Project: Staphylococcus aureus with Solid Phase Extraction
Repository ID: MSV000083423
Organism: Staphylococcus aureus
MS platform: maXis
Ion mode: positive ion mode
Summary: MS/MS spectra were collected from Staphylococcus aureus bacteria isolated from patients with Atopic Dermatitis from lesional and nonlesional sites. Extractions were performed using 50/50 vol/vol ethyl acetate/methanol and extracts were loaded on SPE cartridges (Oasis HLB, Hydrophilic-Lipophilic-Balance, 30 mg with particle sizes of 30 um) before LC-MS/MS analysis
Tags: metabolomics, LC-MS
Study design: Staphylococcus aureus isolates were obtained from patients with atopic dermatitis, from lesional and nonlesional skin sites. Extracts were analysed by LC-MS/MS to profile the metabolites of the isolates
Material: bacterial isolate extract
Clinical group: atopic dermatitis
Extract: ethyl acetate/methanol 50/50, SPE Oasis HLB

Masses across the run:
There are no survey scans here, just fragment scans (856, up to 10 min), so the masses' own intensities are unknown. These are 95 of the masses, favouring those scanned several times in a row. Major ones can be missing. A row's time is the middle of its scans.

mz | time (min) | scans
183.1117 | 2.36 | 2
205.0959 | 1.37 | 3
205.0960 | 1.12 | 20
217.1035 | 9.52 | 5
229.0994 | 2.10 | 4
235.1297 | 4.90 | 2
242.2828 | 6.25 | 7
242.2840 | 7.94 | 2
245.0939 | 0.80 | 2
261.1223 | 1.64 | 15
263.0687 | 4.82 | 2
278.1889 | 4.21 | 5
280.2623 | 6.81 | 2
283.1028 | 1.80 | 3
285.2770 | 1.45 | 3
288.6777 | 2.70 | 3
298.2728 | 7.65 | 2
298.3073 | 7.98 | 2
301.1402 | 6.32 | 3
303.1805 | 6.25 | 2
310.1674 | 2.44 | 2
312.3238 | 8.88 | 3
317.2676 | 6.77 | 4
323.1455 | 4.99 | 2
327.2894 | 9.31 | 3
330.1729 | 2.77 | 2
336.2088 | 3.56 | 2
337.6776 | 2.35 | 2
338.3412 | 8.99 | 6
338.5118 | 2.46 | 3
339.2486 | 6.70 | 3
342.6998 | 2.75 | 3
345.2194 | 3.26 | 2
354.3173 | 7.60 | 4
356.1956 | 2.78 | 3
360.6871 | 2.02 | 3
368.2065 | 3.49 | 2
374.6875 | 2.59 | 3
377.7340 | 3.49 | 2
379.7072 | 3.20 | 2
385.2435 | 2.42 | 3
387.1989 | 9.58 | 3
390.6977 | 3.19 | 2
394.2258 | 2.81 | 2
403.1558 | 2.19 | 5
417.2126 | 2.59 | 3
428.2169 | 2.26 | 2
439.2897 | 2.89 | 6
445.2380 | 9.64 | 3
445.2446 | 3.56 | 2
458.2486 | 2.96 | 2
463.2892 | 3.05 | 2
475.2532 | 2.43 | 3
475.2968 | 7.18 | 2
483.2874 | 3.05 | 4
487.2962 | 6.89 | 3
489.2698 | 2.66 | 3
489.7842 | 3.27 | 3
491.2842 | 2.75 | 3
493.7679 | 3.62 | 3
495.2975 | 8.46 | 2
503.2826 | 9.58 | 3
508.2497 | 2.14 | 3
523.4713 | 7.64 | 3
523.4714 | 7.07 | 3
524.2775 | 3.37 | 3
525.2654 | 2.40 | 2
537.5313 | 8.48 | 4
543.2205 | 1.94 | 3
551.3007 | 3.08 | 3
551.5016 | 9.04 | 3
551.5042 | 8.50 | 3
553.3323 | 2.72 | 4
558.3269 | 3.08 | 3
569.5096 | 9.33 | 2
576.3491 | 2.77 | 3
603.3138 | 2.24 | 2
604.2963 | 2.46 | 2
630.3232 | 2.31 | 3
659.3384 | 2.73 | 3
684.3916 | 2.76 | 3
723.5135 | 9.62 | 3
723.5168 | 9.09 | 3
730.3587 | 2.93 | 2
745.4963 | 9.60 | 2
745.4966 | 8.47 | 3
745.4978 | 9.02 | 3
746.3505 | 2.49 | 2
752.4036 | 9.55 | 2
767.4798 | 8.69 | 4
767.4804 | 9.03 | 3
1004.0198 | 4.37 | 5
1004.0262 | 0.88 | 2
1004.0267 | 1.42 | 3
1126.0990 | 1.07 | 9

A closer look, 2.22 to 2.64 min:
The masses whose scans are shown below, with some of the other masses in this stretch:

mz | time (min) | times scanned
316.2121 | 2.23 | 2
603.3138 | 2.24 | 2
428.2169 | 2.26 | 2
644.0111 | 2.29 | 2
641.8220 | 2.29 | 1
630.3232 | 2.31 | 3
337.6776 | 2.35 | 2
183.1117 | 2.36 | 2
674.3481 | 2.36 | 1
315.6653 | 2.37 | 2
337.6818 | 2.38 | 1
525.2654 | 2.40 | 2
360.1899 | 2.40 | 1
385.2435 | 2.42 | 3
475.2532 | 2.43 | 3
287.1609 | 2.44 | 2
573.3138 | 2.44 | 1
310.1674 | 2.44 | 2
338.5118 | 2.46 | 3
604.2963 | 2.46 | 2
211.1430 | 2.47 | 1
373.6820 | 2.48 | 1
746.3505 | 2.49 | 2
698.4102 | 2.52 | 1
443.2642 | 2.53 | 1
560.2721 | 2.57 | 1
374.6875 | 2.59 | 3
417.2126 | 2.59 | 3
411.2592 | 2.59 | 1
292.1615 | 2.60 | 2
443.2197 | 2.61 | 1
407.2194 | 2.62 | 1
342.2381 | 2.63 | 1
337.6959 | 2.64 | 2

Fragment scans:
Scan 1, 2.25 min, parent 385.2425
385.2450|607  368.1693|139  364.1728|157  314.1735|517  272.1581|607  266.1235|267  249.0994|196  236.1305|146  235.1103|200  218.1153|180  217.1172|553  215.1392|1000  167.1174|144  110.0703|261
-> C18H33N4O5+; most likely C18H32N4O5 as [M+H]+. No structure assigned. A better scan would help confirm this. Confidence 0.92.
Possible structures for C18H32N4O5 [M+H]+ (probability): CCC(C)C(N)C(=O)NCC(=O)N1CCCC1C(=O)NC(C(=O)O)C(C)C (in silico) (0.06); CC(C)CC(N)C(=O)NCC(=O)N1CCCC1C(=O)NC(C(=O)O)C(C)C (in silico) (0.06); something else (0.88)
Assigned peaks: 110.0703 C5H8N3+; 167.1174 C9H15N2O+; 215.1392 C10H19N2O3+; 217.1172 C9H17N2O4+; 272.1581 C12H22N3O4+; 385.2450 C18H33N4O5+ precursor

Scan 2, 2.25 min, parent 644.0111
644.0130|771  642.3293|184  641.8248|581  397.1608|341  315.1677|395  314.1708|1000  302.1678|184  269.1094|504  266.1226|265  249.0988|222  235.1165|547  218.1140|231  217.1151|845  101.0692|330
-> Small ions: 101.0692 C4H9N2O+. No formula scored well. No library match.

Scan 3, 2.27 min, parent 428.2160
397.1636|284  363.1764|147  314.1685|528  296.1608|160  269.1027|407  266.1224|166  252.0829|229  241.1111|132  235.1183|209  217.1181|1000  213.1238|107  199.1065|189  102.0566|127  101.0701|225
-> Small ions: 101.0701 C4H9N2O+. Candidate ion formulas, none certain: C23H30N3O5+, score 0.25. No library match.

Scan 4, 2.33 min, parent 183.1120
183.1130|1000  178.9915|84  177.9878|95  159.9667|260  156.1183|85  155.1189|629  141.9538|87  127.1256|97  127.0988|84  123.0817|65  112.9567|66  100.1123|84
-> Best ion formula, uncertain: C9H15N2O2+. Confidence 0.64.
Possible structures for C9H14N2O2 [M+H]+ (probability): Cyclo(dehydroala-Leu), C=C1NC(=O)C(CC(C)C)NC1=O (0.16); something else (0.84)
Assigned peaks: 100.1123 C6H14N+; 123.0817 C8H11O+; 155.1189 C8H15N2O+; 183.1130 C9H15N2O2+ precursor

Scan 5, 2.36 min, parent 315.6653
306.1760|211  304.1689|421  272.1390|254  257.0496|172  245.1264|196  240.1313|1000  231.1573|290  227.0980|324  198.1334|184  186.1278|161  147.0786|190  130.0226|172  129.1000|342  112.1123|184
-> Small ions: 112.1123 C7H14N+. No formula scored well. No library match.

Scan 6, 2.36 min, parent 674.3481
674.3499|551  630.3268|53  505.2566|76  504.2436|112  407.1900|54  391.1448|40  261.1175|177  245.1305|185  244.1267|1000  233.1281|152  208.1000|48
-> Best ion formula, uncertain: C32H48N7O9+. Confidence 0.58.
Possible structures for C32H47N7O9 [M+H]+ (probability): CC(N)C(=O)NC(C(=O)N1CCCC1C(=O)NC(Cc1ccc(O)cc1)C(=O)N1CCCC1C(=O)NC(CCC(N)=O)C(=O)O)C(C)C (0.10); something else (0.90)
Assigned peaks: 233.1281 C13H17N2O2+; 261.1175 C9H17N4O5+; 630.3268 C30H44N7O8+; 674.3499 C32H48N7O9+ precursor

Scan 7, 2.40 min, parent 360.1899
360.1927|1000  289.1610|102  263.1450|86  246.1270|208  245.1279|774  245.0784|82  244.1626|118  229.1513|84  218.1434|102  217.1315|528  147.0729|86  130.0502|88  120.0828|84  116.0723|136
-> Tentatively Pro-Phe-Pro, O=C(NC(Cc1ccccc1)C(=O)N1CCCC1C(=O)O)C1CCCN1 or a related isomer (C19H25N3O4, [M+H]+). Confidence 0.65. Class: Polypeptides. A better scan would help confirm this.
Assigned peaks: 130.0502 C5H8NO3+; 217.1315 C13H17N2O+; 229.1513 C11H21N2O3+; 244.1626 C11H22N3O3+; 245.0784 C14H13O4+; 245.1279 C14H17N2O2+; 246.1270 C18H16N+; 360.1927 C19H26N3O4+ precursor

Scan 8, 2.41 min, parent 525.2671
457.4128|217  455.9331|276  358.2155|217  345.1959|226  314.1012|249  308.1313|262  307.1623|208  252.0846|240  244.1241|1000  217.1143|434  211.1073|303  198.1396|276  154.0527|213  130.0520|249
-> C23H37N6O8+; most likely C23H36N6O8 as [M+H]+. No structure assigned. Confidence 0.81. Class: Polypeptides. A better scan would help confirm this.
Assigned peaks: 211.1073 C10H15N2O3+; 244.1241 C5H18N5O6+; 345.1959 C11H29N4O8+; 358.2155 C13H32N3O8+

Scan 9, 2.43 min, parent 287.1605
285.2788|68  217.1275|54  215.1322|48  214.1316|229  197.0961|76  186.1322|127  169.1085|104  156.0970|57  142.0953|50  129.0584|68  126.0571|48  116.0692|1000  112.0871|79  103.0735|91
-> C13H23N2O5+; most likely C13H22N2O5 as [M+H]+. No structure assigned. A better scan would help confirm this. Confidence 0.70.
Assigned peaks: 103.0735 C5H11O2+; 116.0692 C5H10NO2+

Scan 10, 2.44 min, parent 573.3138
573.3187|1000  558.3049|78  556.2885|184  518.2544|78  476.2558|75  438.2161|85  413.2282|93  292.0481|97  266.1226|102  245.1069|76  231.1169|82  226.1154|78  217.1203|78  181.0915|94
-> Losses from the precursor: NH3 to 556.2885. Candidate ion formulas, none certain: C31H45N2O8+, score 0.20. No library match.

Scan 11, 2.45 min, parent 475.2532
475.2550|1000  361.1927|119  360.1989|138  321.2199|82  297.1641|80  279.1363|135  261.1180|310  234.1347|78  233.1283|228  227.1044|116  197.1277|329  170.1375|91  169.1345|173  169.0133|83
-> C24H35N4O6+; most likely C24H34N4O6 as [M+H]+. No structure assigned. A better scan would help confirm this. Confidence 0.83.
Possible structures for C24H34N4O6 [M+H]+ (probability): CC(C)C(N)C(=O)N1CCCC1C(=O)NC(Cc1ccc(O)cc1)C(=O)N1CCCC1C(=O)O (in silico) (0.15); something else (0.85)
Assigned peaks: 169.0133 C7H5O5+; 169.1345 C9H17N2O+; 197.1277 C10H17N2O2+; 233.1283 C13H17N2O2+; 234.1347 C10H20NO5+; 261.1180 C9H17N4O5+; 279.1363 C19H19O2+; 361.1927 C23H25N2O2+; 475.2550 C24H35N4O6+ precursor

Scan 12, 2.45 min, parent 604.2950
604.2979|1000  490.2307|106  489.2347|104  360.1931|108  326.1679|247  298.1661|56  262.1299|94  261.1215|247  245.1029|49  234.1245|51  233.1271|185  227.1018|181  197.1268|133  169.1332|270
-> C29H42N5O9+; most likely C29H41N5O9 as [M+H]+. No structure assigned. Confidence 0.75.
Possible structures for C29H41N5O9 [M+H]+ (probability): beta-casochemotide-1, CC(C)C(NC(=O)C1CCCN1C(=O)C(N)Cc1ccc(O)cc1)C(=O)NC(CCC(=O)O)C(=O)N1CCCC1C(=O)O (0.38); something else (0.62)
Assigned peaks: 169.1332 C9H17N2O+; 197.1268 C10H17N2O2+; 227.1018 C10H15N2O4+; 233.1271 C13H17N2O2+; 261.1215 C14H17N2O3+; 489.2347 C24H33N4O7+; 604.2979 C29H42N5O9+ precursor

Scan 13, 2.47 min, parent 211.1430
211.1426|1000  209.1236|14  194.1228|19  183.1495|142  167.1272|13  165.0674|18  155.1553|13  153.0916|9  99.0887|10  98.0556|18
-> C11H19N2O2+; most likely C11H18N2O2 as [M+H]+. No structure assigned. Confidence 0.85. Class: Carboxylic acids and derivatives.
Possible structures for C11H18N2O2 [M+H]+ (probability): Cyclo(proline-leucine), CC(C)CC1NC(=O)C2CCCN2C1=O (0.34); something else (0.66)
Assigned peaks: 153.0916 C9H13O2+; 155.1553 C9H19N2+; 183.1495 C10H19N2O+; 211.1426 C11H19N2O2+ precursor

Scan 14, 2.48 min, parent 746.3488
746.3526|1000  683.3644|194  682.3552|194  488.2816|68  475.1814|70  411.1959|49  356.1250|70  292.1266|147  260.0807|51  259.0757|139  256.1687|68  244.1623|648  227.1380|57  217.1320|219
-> C35H52N7O9S+; most likely C35H51N7O9S as [M+H]+. No structure assigned. A better scan would help confirm this. Confidence 0.83.
Possible structures for C35H51N7O9S [M+H]+ (probability): CS(=O)CCC(NC(=O)C1CCC(=O)N1)C(=O)N1CCCC1C(=O)NC(Cc1ccccc1)C(=O)N1CCCC1C(=O)NC(CCCCN)C(=O)O (in silico) (0.18); something else (0.82)
Assigned peaks: 217.1320 C13H17N2O+; 227.1380 C11H19N2O3+; 244.1623 C11H22N3O3+; 256.1687 C17H22NO+; 746.3526 C35H52N7O9S+ precursor

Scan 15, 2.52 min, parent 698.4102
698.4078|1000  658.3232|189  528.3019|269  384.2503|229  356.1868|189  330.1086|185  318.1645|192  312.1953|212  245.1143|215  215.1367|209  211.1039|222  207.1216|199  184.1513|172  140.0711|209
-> C32H56N7O10+; most likely C32H55N7O10 as [M+H]+. No structure assigned. A better scan would help confirm this. Confidence 0.85.
Assigned peaks: 140.0711 C7H10NO2+; 211.1039 C5H15N4O5+; 698.4078 C32H56N7O10+ precursor

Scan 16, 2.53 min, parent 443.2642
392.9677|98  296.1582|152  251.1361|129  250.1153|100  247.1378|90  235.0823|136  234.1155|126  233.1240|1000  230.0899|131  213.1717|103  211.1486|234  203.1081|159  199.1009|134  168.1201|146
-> Appears at about the same time as scan 13, and the two masses fit one molecule, C11H18N2O2, as [M+H]+ there and [2M+Na]+ here. The ion is then C22H36N4NaO4+.
Assigned peaks: 203.1081 C13H15O2+; 211.1486 C16H19+

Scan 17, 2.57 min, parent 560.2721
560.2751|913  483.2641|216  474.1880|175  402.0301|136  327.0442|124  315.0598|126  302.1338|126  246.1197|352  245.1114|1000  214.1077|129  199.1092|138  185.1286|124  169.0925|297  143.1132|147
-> Likely CC(N)C(=O)N1CCCC1C(=O)NC(Cc1ccccc1)C(=O)N1CCCC1C(=O)NC(CCC(=O)O)C(=O)O or a close isomer (C27H37N5O8, [M+H]+). A better scan would help confirm this. Confidence 0.71.
Assigned peaks: 185.1286 C9H17N2O2+; 245.1114 C10H17N2O5+; 246.1197 C8H16N5O4+; 302.1338 C12H20N3O6+; 315.0598 C15H11N2O6+; 474.1880 C23H28N3O8+; 560.2751 C27H38N5O8+ precursor

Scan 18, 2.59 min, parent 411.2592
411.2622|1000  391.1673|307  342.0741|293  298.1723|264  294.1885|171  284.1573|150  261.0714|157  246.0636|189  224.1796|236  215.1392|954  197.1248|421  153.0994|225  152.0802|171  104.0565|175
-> C20H35N4O5+; most likely C20H34N4O5 as [M+H]+. No structure assigned. A better scan would help confirm this. Confidence 0.79.
Assigned peaks: 152.0802 C7H10N3O+; 197.1248 C5H17N4O4+; 215.1392 C10H19N2O3+; 284.1573 C13H22N3O4+; 298.1723 C14H24N3O4+; 411.2622 C20H35N4O5+ precursor

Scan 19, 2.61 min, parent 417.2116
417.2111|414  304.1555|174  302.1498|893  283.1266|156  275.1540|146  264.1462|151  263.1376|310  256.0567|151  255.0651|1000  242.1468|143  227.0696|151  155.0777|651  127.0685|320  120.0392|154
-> C21H29N4O5+; most likely C21H28N4O5 as [M+H]+. No structure assigned. Confidence 0.92. Class: Polypeptides. A better scan would help confirm this.
Possible structures for C21H28N4O5 [M+H]+ (probability): NCC(=O)N1CCCC1C(=O)NC(Cc1ccccc1)C(=O)N1CCCC1C(=O)O (in silico) (0.14); something else (0.86)
Assigned peaks: 227.0696 C14H11O3+; 242.1468 C11H20N3O3+; 255.0651 C15H11O4+; 256.0567 C14H10NO4+; 263.1376 C14H19N2O3+; 275.1540 C19H19N2+; 283.1266 C13H19N2O5+; 302.1498 C16H20N3O3+; 417.2111 C21H29N4O5+ precursor

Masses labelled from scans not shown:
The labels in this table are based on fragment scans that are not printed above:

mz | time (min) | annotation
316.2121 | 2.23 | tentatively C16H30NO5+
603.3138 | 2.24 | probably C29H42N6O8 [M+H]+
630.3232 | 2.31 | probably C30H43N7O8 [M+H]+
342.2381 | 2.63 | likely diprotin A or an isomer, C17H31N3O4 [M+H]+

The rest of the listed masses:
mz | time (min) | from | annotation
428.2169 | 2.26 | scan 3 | unknown
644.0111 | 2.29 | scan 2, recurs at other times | unknown (perhaps background, or a peak's tail)
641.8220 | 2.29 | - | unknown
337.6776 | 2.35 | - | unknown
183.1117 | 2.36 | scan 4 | tentatively C9H15N2O2+
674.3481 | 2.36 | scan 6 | tentatively C32H48N7O9+
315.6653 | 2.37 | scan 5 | unknown
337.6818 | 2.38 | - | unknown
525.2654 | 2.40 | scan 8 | probably C23H36N6O8 [M+H]+
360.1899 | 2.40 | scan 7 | tentatively Pro-Phe-Pro or an isomer, C19H25N3O4 [M+H]+
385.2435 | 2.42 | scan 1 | probably C18H32N4O5 [M+H]+
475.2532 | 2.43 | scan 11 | probably C24H34N4O6 [M+H]+
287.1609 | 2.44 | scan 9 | probably C13H22N2O5 [M+H]+
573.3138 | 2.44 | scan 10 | unknown
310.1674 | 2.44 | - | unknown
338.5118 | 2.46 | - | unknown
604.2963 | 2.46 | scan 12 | probably C29H41N5O9 [M+H]+
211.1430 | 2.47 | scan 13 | probably C11H18N2O2 [M+H]+
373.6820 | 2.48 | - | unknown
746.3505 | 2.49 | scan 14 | probably C35H51N7O9S [M+H]+
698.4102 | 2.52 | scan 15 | probably C32H55N7O10 [M+H]+
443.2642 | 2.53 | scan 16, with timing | probably [2M+Na]+ of the molecule that gives 211.1430 (C11H18N2O2)
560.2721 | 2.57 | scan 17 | likely CC(N)C(=O)N1CCCC1C(=O)NC(Cc1ccccc1)C(=O)N1CCCC1C(=O)NC(CCC(=O)O)C(=O)O or an isomer, C27H37N5O8 [M+H]+
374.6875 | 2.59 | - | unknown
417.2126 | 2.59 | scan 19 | probably C21H28N4O5 [M+H]+
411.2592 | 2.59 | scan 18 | probably C20H34N4O5 [M+H]+
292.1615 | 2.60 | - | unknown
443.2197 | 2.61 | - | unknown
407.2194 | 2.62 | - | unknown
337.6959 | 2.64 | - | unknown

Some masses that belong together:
- At 2.47 min, 2 masses probably come from one molecule, C11H18N2O2: 211.1430 [M+H]+ and 443.2642 [2M+Na]+.